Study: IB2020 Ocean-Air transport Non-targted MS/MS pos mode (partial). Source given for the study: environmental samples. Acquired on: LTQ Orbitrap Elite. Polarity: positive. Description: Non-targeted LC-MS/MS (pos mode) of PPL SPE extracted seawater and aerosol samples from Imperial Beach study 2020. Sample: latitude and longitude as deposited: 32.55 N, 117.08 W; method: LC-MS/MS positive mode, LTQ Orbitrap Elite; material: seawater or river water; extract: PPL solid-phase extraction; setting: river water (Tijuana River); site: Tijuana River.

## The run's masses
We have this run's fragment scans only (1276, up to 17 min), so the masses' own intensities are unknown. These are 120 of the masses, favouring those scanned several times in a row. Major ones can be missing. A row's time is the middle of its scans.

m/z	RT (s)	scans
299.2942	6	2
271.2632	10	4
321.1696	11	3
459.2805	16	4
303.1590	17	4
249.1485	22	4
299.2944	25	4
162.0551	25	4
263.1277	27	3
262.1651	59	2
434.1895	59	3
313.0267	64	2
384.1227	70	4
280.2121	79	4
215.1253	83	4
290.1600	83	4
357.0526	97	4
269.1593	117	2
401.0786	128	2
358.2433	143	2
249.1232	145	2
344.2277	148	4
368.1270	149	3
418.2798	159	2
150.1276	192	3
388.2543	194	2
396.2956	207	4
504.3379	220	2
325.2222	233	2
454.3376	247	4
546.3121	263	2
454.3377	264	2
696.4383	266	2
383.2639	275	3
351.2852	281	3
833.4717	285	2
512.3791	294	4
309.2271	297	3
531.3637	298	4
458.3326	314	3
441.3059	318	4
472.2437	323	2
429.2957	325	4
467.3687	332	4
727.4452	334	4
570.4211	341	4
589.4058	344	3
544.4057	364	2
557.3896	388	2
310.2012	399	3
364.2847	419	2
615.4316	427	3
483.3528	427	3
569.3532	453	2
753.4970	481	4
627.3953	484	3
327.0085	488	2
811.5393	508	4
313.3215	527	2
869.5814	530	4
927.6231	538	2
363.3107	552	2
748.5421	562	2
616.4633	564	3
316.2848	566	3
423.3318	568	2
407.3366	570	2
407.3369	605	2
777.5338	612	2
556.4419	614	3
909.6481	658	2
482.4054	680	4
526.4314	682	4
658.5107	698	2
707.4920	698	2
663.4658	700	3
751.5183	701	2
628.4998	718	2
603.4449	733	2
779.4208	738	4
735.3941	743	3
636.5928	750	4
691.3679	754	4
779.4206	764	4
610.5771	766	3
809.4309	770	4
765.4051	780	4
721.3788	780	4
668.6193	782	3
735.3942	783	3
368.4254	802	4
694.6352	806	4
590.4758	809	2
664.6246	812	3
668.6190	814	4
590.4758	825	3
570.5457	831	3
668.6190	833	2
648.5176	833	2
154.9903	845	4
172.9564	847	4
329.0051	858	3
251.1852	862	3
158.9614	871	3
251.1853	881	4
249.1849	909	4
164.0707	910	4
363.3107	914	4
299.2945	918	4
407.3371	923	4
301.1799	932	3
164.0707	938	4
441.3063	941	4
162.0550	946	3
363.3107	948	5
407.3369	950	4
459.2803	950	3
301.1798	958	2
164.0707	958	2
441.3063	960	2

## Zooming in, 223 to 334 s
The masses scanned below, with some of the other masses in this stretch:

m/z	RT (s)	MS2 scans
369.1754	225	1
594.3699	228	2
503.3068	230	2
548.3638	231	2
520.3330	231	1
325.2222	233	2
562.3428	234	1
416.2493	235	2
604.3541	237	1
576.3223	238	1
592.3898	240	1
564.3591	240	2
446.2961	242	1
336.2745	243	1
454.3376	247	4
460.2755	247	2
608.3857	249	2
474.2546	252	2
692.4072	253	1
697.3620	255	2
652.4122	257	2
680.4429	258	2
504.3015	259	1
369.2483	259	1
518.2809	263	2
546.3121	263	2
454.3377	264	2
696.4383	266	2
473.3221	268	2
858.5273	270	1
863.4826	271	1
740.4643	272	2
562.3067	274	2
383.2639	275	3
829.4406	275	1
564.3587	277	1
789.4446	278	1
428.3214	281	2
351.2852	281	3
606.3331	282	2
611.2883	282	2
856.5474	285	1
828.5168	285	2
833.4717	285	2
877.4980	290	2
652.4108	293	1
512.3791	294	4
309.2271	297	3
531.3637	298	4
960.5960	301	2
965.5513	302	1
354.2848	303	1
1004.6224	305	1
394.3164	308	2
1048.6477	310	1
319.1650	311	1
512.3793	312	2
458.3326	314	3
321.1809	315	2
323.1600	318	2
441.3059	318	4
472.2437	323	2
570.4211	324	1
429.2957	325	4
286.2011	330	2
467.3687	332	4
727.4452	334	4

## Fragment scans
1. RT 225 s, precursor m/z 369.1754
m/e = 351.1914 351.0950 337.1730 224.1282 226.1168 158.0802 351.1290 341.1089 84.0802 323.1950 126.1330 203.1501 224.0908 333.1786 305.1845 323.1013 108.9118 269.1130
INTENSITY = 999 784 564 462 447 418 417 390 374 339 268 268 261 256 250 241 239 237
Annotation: Fragments with one fitting formula: 158.0802 C7H12NO3+, 84.0802 C5H10N+.

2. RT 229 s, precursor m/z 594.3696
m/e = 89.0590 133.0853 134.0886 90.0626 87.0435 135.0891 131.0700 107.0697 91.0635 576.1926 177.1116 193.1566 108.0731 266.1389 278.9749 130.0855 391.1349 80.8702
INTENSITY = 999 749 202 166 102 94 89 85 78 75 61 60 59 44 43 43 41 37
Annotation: Likely formula C25H52O14 ([M+NH4]+, ion C25H56NO14+). (p = 0.74).
Assigned peaks:
87.0435 C4H7O2+
89.0590 C4H9O2+
107.0697 C4H11O3+
131.0700 C6H11O3+
177.1116 C8H17O4+

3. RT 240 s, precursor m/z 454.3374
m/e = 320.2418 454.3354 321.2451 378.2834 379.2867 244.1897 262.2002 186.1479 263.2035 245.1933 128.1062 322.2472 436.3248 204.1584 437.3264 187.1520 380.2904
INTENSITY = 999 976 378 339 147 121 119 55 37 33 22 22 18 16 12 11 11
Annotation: Likely formula C22H47NO8 ([M+H]+, ion C22H48NO8+). (p = 0.74).
Assigned peaks:
186.1479 C10H20NO2+
244.1897 C13H26NO3+
262.2002 C13H28NO4+
320.2418 C16H34NO5+
378.2834 C19H40NO6+ loss of C3H8O2
454.3354 C22H48NO8+ precursor

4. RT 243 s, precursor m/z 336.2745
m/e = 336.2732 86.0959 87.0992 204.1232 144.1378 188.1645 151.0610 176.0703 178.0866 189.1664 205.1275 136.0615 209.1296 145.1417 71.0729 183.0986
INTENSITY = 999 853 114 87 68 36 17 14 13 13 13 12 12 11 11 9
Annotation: Fragments with one fitting formula: 144.1378 C8H18NO+, 86.0959 C5H12N+. Tentative formulas, best first: C17H38NO5+, score 0.60.

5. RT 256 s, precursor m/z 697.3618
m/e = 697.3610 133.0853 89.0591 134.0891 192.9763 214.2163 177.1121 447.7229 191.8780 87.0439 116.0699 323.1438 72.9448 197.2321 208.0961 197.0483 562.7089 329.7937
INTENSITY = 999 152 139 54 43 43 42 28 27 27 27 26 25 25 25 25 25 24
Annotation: Composition C30H58NaO16+; not identified further. Another ion of the same compound would help confirm this.

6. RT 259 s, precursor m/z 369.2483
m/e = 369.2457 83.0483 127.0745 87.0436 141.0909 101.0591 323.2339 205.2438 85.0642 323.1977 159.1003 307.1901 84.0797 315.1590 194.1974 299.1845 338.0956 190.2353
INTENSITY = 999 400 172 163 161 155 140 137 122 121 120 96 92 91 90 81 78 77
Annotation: Fragments with one fitting formula: 127.0745 C7H11O2+, 101.0591 C5H9O2+, 87.0436 C4H7O2+, 85.0642 C5H9O+, 83.0483 C5H7O+.

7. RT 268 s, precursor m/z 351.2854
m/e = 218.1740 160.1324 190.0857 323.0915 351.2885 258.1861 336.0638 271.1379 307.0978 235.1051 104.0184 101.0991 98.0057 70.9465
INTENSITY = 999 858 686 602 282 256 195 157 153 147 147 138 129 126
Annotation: Ion formula probably C17H39N2O5+. A better scan would help confirm this.

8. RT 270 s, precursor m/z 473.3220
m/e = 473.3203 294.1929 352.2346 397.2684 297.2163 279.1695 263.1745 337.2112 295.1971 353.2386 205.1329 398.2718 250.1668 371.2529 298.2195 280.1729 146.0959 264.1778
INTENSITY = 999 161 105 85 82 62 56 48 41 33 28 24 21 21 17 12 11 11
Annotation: Tentative formulas, best first: C24H45N2O7+, score 0.62. If C24H45N2O7+: assigned product ions: 397.2684 C21H37N2O5+, 371.2529 C19H35N2O5+, 297.2163 C16H29N2O3+, 205.1329 C12H17N2O+, 146.0959 C10H12N+.

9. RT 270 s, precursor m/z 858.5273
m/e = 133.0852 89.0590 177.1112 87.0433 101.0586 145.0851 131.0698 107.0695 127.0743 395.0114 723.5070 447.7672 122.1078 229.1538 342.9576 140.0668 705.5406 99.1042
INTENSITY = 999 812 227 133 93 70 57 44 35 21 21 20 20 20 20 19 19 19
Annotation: Ion formula probably C37H80NO20+. (p = 0.69).
Assigned peaks:
87.0433 C4H7O2+
89.0590 C4H9O2+
101.0586 C5H9O2+
107.0695 C4H11O3+
131.0698 C6H11O3+
145.0851 C7H13O3+
177.1112 C8H17O4+

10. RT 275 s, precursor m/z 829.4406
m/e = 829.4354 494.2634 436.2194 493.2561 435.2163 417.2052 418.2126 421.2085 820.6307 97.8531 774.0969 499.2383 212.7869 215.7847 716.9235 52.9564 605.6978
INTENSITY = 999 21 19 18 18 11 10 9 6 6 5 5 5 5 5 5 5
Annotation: Ion formula probably C36H70NaO19+.

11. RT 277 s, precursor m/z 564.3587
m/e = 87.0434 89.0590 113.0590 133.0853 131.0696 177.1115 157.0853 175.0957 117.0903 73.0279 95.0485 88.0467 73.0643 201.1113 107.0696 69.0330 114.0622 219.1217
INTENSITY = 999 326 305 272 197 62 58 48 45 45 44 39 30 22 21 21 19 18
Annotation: [M+NH4]+ of C24H50O13, probably dodecaethylene glycol, OCCOCCOCCOCCOCCOCCOCCOCCOCCOCCOCCOCCO. (p = 0.86). Class: Organooxygen compounds.
Assigned peaks:
73.0279 C3H5O2+
87.0434 C4H7O2+
89.0590 C4H9O2+ from *CCOCCO
95.0485 C6H7O+
113.0590 C6H9O2+
117.0903 C6H13O2+
131.0696 C6H11O3+
157.0853 C8H13O3+
175.0957 C8H15O4+
177.1115 C8H17O4+ from *CCOCCOCCOCCO
Possible structures for C24H50O13 [M+NH4]+ (probability):
dodecaethylene glycol, OCCOCCOCCOCCOCCOCCOCCOCCOCCOCCOCCOCCO 0.86
not listed 0.14

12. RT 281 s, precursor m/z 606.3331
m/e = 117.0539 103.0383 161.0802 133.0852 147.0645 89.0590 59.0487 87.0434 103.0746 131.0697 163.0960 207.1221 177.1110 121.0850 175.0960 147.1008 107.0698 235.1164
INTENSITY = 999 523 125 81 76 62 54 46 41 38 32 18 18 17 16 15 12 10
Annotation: [M+NH4]+ of C25H48O15, probably COC(=O)COCCOCCOCCOCCOCCOCCOCCOCCOCCOCCOCC(=O)O. (p = 0.71). Class: Carboxylic acids and derivatives.
Assigned peaks:
59.0487 C3H7O+
87.0434 C4H7O2+
89.0590 C4H9O2+
103.0383 C4H7O3+
103.0746 C5H11O2+
117.0539 C5H9O3+ from *CCOCC(=O)OC
147.0645 C6H11O4+
161.0802 C7H13O4+ from *CCOCCOCC(=O)OC
Possible structures for C25H48O15 [M+NH4]+ (probability):
COC(=O)COCCOCCOCCOCCOCCOCCOCCOCCOCCOCCOCC(=O)O 0.71
not listed 0.29

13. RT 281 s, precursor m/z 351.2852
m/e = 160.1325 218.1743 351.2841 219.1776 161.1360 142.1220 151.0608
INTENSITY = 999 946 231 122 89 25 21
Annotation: [M+H]+ of C17H38N2O5; best candidate, uncertain: CC(O)COC(C)CN(CCN(CC(C)O)CC(C)O)CC(C)O. (p = 0.62).
Assigned peaks:
160.1325 C8H18NO2+
218.1743 C11H24NO3+
351.2841 C17H39N2O5+ precursor
Possible structures for C17H38N2O5 [M+H]+ (probability):
CC(O)COC(C)CN(CCN(CC(C)O)CC(C)O)CC(C)O 0.62
not listed 0.38

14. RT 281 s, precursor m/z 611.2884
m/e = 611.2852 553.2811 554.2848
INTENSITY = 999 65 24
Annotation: Elutes with scan 12, and together they fit one molecule, C25H48O15, as [M+NH4]+ there and [M+Na]+ here. [M+Na]+ of C25H48O15; best candidate, uncertain: COC(=O)COCCOCCOCCOCCOCCOCCOCCOCCOCCOCCOCC(=O)O. (p = 0.66) Class: Carboxylic acids and derivatives. Another ion of the same compound would help confirm this.

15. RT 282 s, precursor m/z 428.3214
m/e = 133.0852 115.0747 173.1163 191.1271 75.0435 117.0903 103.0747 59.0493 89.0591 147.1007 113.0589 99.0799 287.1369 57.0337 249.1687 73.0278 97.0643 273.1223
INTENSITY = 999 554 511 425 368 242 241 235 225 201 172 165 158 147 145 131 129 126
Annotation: Ion formula probably C20H46NO8+. This spectrum alone may not be enough to confirm it. (p = 0.63).
Assigned peaks:
57.0337 C3H5O+
59.0493 C3H7O+
73.0278 C3H5O2+
75.0435 C3H7O2+
89.0591 C4H9O2+
97.0643 C6H9O+
99.0799 C6H11O+
103.0747 C5H11O2+
113.0589 C6H9O2+
115.0747 C6H11O2+
117.0903 C6H13O2+
147.1007 C7H15O3+
173.1163 C9H17O3+
191.1271 C9H19O4+

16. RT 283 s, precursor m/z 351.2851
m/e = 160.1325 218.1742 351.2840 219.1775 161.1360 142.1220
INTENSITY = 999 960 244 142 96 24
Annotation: [M+H]+ of C17H38N2O5; best candidate, uncertain: CC(O)COC(C)CN(CCN(CC(C)O)CC(C)O)CC(C)O. (p = 0.62).
Assigned peaks:
160.1325 C8H18NO2+
218.1742 C11H24NO3+
351.2840 C17H39N2O5+ precursor
Possible structures for C17H38N2O5 [M+H]+ (probability):
CC(O)COC(C)CN(CCN(CC(C)O)CC(C)O)CC(C)O 0.62
not listed 0.38

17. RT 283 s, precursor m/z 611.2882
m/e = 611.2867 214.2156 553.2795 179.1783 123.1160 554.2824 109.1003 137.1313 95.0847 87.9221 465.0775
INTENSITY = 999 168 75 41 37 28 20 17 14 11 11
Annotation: Elutes with scan 12, and together they fit one molecule, C25H48O15, as [M+NH4]+ there and [M+Na]+ here. That would make the ion C25H48NaO15+.

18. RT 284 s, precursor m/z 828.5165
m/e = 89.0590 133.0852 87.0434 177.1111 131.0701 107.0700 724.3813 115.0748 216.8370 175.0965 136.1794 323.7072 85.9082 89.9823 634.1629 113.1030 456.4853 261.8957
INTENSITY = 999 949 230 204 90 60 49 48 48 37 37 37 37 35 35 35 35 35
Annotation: [M+NH4]+ of C36H74O19; best candidate, uncertain: OCCOCCOCCOCCOCCOCCOCCOCCOCCOCCOCCOCCOCCOCCOCCOCCOCCOCCO. (p = 0.68). Class: Organooxygen compounds.
Assigned peaks:
87.0434 C4H7O2+
89.0590 C4H9O2+
107.0700 C4H11O3+
115.0748 C6H11O2+
131.0701 C6H11O3+
177.1111 C8H17O4+
Possible structures for C36H74O19 [M+NH4]+ (probability):
OCCOCCOCCOCCOCCOCCOCCOCCOCCOCCOCCOCCOCCOCCOCCOCCOCCOCCO 0.68
not listed 0.32

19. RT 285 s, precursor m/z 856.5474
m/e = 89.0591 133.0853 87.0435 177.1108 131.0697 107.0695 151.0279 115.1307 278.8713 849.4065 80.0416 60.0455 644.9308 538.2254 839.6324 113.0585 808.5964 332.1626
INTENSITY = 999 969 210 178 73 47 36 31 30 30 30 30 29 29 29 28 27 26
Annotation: Ion formula probably C38H82NO19+. (p = 0.66). Class: Organooxygen compounds.
Assigned peaks:
87.0435 C4H7O2+
89.0591 C4H9O2+
107.0695 C4H11O3+
131.0697 C6H11O3+
177.1108 C8H17O4+
Possible structures for C38H78O19 [M+NH4]+ (probability):
CCC(CO)(COCCOCCOCCOCCOCCOCCOCCOCCO)COCCOCCOCCOCCOCCOCCOCCOCCO (in silico) 0.08
OCCOCCOCCOCCOCCOCCOCCOCCOCCCCOCCOCCOCCOCCOCCOCCOCCOCCOCCO 0.04
not listed 0.88

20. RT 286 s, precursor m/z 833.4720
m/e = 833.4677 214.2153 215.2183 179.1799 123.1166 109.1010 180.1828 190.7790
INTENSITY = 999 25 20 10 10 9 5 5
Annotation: Elutes with scan 18, and the two masses fit one molecule, C36H74O19, as [M+NH4]+ there and [M+Na]+ here. So this ion is probably C36H74NaO19+.

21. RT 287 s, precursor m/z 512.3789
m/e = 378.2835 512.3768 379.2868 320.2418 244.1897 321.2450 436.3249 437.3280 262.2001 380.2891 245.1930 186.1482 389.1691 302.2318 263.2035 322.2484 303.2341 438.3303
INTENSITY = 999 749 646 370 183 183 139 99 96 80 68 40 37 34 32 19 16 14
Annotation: Ion formula probably C25H54NO9+. (p = 0.62).
Assigned peaks:
186.1482 C10H20NO2+
244.1897 C13H26NO3+
262.2001 C13H28NO4+
320.2418 C16H34NO5+
378.2835 C19H40NO6+
436.3249 C22H46NO7+ loss of C3H8O2
512.3768 C25H54NO9+ precursor

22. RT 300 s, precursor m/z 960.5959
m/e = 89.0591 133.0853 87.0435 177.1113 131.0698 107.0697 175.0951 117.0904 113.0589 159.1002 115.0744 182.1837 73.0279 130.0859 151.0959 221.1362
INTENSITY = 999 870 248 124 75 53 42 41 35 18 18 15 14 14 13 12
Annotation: [M+NH4]+ of C42H86O22, probably OCCOCCOCCOCCOCCOCCOCCOCCOCCOCCOCCOCCOCCOCCOCCOCCOCCOCCOCCOCCOCCO. (p = 0.77). Class: Organooxygen compounds.
Assigned peaks:
87.0435 C4H7O2+
89.0591 C4H9O2+ from *CCOCCO
107.0697 C4H11O3+ from *OCCOCCO
117.0904 C6H13O2+
131.0698 C6H11O3+
175.0951 C8H15O4+
177.1113 C8H17O4+ from *CCOCCOCCOCCO
Possible structures for C42H86O22 [M+NH4]+ (probability):
OCCOCCOCCOCCOCCOCCOCCOCCOCCOCCOCCOCCOCCOCCOCCOCCOCCOCCOCCOCCOCCO 0.77
not listed 0.23

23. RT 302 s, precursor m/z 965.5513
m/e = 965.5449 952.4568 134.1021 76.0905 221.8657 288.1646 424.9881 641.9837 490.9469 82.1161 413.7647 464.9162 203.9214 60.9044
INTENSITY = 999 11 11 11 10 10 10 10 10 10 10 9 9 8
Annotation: Appears at about the same time as scan 22, and the two masses fit one molecule, C42H86O22, as [M+NH4]+ there and [M+Na]+ here. So this ion is probably C42H86NaO22+.

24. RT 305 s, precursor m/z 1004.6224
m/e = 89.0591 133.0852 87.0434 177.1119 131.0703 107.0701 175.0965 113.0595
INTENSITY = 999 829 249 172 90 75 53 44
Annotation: [M+NH4]+ of C44H90O23, probably OCCOCCOCCOCCOCCOCCOCCOCCOCCOCCOCCOCCOCCOCCOCCOCCOCCOCCOCCOCCOCCOCCO. (p = 0.75). Class: Organooxygen compounds.
Assigned peaks:
87.0434 C4H7O2+
89.0591 C4H9O2+ from *CCOCCO
107.0701 C4H11O3+ from *OCCOCCO
113.0595 C6H9O2+
131.0703 C6H11O3+
175.0965 C8H15O4+
177.1119 C8H17O4+ from *CCOCCOCCOCCO
Possible structures for C44H90O23 [M+NH4]+ (probability):
OCCOCCOCCOCCOCCOCCOCCOCCOCCOCCOCCOCCOCCOCCOCCOCCOCCOCCOCCOCCOCCOCCO 0.75
not listed 0.25

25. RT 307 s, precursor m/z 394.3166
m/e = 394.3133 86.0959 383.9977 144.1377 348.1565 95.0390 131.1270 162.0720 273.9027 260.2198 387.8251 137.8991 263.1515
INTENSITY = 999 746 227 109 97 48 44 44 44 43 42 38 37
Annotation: Fragments with one fitting formula: 144.1377 C8H18NO+, 86.0959 C5H12N+.

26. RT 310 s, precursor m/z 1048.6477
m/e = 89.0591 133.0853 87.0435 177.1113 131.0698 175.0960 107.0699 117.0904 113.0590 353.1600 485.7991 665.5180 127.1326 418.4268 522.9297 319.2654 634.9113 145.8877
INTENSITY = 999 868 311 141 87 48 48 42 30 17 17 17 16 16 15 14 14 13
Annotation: [M+NH4]+ of C46H94O24; best candidate, uncertain: OCCOCCOCCOCCOCCOCCOCCOCCOCCOCCOCCOCCOCCOCCOCCOCCOCCOCCOCCOCCOCCOCCOCCO. (p = 0.67).
Assigned peaks:
87.0435 C4H7O2+
89.0591 C4H9O2+
107.0699 C4H11O3+
117.0904 C6H13O2+
131.0698 C6H11O3+
175.0960 C8H15O4+
177.1113 C8H17O4+
Possible structures for C46H94O24 [M+NH4]+ (probability):
OCCOCCOCCOCCOCCOCCOCCOCCOCCOCCOCCOCCOCCOCCOCCOCCOCCOCCOCCOCCOCCOCCOCCO 0.67
not listed 0.33

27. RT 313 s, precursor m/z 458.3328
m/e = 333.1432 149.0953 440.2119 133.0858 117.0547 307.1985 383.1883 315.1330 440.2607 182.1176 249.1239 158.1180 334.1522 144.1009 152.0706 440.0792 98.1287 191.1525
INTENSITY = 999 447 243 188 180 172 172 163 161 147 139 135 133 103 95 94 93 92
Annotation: Ion formula probably C21H48NO9+. A better scan would help confirm this.

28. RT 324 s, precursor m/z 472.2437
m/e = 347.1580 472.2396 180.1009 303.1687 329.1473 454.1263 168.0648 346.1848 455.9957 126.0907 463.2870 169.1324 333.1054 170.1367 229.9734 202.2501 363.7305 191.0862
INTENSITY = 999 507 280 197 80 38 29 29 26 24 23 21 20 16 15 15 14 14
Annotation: Tentative formulas, best first: C25H34N3O6+, score 0.32.

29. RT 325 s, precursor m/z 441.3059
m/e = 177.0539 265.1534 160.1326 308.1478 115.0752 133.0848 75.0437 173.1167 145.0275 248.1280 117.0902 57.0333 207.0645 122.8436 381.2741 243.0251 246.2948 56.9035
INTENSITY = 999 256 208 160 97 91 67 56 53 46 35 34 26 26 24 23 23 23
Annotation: Ion formula probably C21H45O9+. A better scan would help confirm this. (p = 0.81).
Assigned peaks:
75.0437 C3H7O2+
115.0752 C6H11O2+
145.0275 C9H5O2+
173.1167 C9H17O3+
177.0539 C10H9O3+
Possible structures for C21H44O9 [M+H]+ (probability):
CC(O)COC(CO)COC(C)COC(C)COC(C)COC(C)COC(C)CO (in silico) 0.06
CC(O)COC(C)COC(CO)COC(C)COC(C)COC(C)COC(C)CO (in silico) 0.05
CC(CO)OCC(C)OCC(C)OCC(C)OCC(C)OCC(C)OCC(O)CO 0.03
CC(O)COC(C)COC(C)COC(C)COC(C)COC(C)COCC(O)CO 0.03
CC(O)COC(C)COCC(COCC(C)OCC(C)O)OCC(C)OCC(C)O 0.03
not listed 0.80

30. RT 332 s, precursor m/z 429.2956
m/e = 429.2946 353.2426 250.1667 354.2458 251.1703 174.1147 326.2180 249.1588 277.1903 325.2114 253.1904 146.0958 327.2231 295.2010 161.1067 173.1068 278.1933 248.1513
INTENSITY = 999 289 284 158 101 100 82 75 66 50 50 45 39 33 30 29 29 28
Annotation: Ion formula probably C22H41N2O6+. (p = 0.56).
Assigned peaks:
146.0958 C10H12N+
161.1067 C10H13N2+
173.1068 C11H13N2+
174.1147 C11H14N2+•
250.1667 C14H22N2O2+•
253.1904 C14H25N2O2+
295.2010 C16H27N2O3+
325.2114 C17H29N2O4+
326.2180 C17H30N2O4+•
353.2426 C19H33N2O4+ loss of C3H8O2
429.2946 C22H41N2O6+ precursor

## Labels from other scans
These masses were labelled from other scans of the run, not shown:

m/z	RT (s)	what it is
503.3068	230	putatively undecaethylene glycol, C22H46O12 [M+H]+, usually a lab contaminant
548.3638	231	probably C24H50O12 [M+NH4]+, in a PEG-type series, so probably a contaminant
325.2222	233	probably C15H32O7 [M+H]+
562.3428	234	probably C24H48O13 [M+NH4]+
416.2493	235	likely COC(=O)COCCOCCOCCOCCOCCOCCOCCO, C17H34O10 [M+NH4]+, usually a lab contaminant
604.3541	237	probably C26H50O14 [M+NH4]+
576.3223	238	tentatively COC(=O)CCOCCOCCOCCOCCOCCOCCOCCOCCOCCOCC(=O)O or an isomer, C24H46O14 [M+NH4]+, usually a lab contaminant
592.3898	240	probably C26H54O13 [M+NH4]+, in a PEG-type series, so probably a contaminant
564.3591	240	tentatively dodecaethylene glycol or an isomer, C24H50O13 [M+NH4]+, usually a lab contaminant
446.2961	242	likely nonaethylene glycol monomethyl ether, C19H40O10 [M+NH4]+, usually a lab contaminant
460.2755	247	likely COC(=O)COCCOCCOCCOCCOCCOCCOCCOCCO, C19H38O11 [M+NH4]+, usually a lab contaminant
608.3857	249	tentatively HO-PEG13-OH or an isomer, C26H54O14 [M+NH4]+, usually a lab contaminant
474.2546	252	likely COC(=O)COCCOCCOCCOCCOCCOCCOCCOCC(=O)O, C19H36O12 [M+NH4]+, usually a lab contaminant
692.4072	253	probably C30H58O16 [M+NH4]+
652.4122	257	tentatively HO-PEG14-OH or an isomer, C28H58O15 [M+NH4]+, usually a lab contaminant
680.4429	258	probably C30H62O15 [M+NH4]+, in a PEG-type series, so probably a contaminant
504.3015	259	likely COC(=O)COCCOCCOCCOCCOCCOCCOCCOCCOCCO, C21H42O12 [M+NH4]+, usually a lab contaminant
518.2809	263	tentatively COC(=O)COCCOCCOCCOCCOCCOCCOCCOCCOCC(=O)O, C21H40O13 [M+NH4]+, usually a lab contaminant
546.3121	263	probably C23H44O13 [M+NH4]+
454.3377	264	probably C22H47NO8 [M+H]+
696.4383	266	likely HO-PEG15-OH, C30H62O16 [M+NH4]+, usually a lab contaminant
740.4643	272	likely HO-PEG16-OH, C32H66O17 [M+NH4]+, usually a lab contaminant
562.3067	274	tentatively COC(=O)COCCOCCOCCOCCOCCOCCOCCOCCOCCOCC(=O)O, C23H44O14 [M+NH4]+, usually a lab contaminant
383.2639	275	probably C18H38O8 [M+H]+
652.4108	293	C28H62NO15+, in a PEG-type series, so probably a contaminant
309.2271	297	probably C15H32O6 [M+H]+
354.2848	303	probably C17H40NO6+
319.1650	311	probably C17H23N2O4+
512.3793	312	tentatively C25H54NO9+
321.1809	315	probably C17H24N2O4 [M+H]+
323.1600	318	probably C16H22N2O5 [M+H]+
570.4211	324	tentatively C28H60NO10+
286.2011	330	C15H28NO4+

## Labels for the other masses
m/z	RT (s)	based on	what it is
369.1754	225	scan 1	unknown
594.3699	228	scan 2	probably C25H52O14 [M+NH4]+, in a PEG-type series, so probably a contaminant
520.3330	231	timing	probably [M+NH4]+ of the molecule that gives 503.3068 (putatively undecaethylene glycol), usually a lab contaminant
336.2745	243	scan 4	unknown
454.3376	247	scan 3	probably C22H47NO8 [M+H]+
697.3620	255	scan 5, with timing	probably [M+Na]+ of the molecule that gives 692.4072 (C30H58O16)
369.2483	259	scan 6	unknown
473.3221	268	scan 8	unknown
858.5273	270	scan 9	tentatively C37H80NO20+
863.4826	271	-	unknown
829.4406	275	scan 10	tentatively C36H70NaO19+
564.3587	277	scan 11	likely dodecaethylene glycol, C24H50O13 [M+NH4]+, usually a lab contaminant
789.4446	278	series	probably an ethoxylated polymer, one of a series 44.026 Da apart in neutral mass
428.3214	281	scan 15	tentatively C20H46NO8+
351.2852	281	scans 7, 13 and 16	tentatively CC(O)COC(C)CN(CCN(CC(C)O)CC(C)O)CC(C)O, C17H38N2O5 [M+H]+, usually a lab contaminant
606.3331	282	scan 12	likely COC(=O)COCCOCCOCCOCCOCCOCCOCCOCCOCCOCCOCC(=O)O, C25H48O15 [M+NH4]+, usually a lab contaminant
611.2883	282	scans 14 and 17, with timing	probably [M+Na]+ of the molecule that gives 606.3331 (C25H48O15), usually a lab contaminant
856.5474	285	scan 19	tentatively C38H82NO19+, in a PEG-type series, so probably a contaminant
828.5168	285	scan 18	tentatively OCCOCCOCCOCCOCCOCCOCCOCCOCCOCCOCCOCCOCCOCCOCCOCCOCCOCCO, C36H74O19 [M+NH4]+, usually a lab contaminant
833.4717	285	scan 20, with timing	probably [M+Na]+ of the molecule that gives 828.5168 (C36H74O19), usually a lab contaminant
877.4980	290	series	probably an ethoxylated polymer, one of a series 44.026 Da apart in neutral mass
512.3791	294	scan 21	tentatively C25H54NO9+
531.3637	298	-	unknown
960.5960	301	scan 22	likely OCCOCCOCCOCCOCCOCCOCCOCCOCCOCCOCCOCCOCCOCCOCCOCCOCCOCCOCCOCCOCCO, C42H86O22 [M+NH4]+, usually a lab contaminant
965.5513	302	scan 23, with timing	probably [M+Na]+ of the molecule that gives 960.5960 (C42H86O22), usually a lab contaminant
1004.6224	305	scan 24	likely OCCOCCOCCOCCOCCOCCOCCOCCOCCOCCOCCOCCOCCOCCOCCOCCOCCOCCOCCOCCOCCOCCO, C44H90O23 [M+NH4]+, usually a lab contaminant
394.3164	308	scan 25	unknown
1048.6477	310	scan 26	tentatively OCCOCCOCCOCCOCCOCCOCCOCCOCCOCCOCCOCCOCCOCCOCCOCCOCCOCCOCCOCCOCCOCCOCCO, C46H94O24 [M+NH4]+, usually a lab contaminant
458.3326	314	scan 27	tentatively C21H48NO9+
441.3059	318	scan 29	tentatively C21H45O9+
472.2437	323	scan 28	unknown
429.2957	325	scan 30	tentatively C22H41N2O6+
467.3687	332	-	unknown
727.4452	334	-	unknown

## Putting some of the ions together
- At 230 s, 2 masses probably come from one molecule, putatively undecaethylene glycol (C22H46O12), usually a lab contaminant: 503.3068 [M+H]+ and 520.3330 [M+NH4]+.
- At 253 s, 2 masses probably come from one molecule, C30H58O16: 692.4072 [M+NH4]+ and 697.3620 [M+Na]+.
- At 282 s, 2 masses probably come from one molecule, likely COC(=O)COCCOCCOCCOCCOCCOCCOCCOCCOCCOCCOCC(=O)O (C25H48O15), usually a lab contaminant: 606.3331 [M+NH4]+ and 611.2883 [M+Na]+.
- At 285 s, 2 masses probably come from one molecule, tentatively OCCOCCOCCOCCOCCOCCOCCOCCOCCOCCOCCOCCOCCOCCOCCOCCOCCOCCO (C36H74O19), usually a lab contaminant: 828.5168 [M+NH4]+ and 833.4717 [M+Na]+.
- At 301 s, 2 masses probably come from one molecule, likely OCCOCCOCCOCCOCCOCCOCCOCCOCCOCCOCCOCCOCCOCCOCCOCCOCCOCCOCCOCCOCCO (C42H86O22), usually a lab contaminant: 960.5960 [M+NH4]+ and 965.5513 [M+Na]+.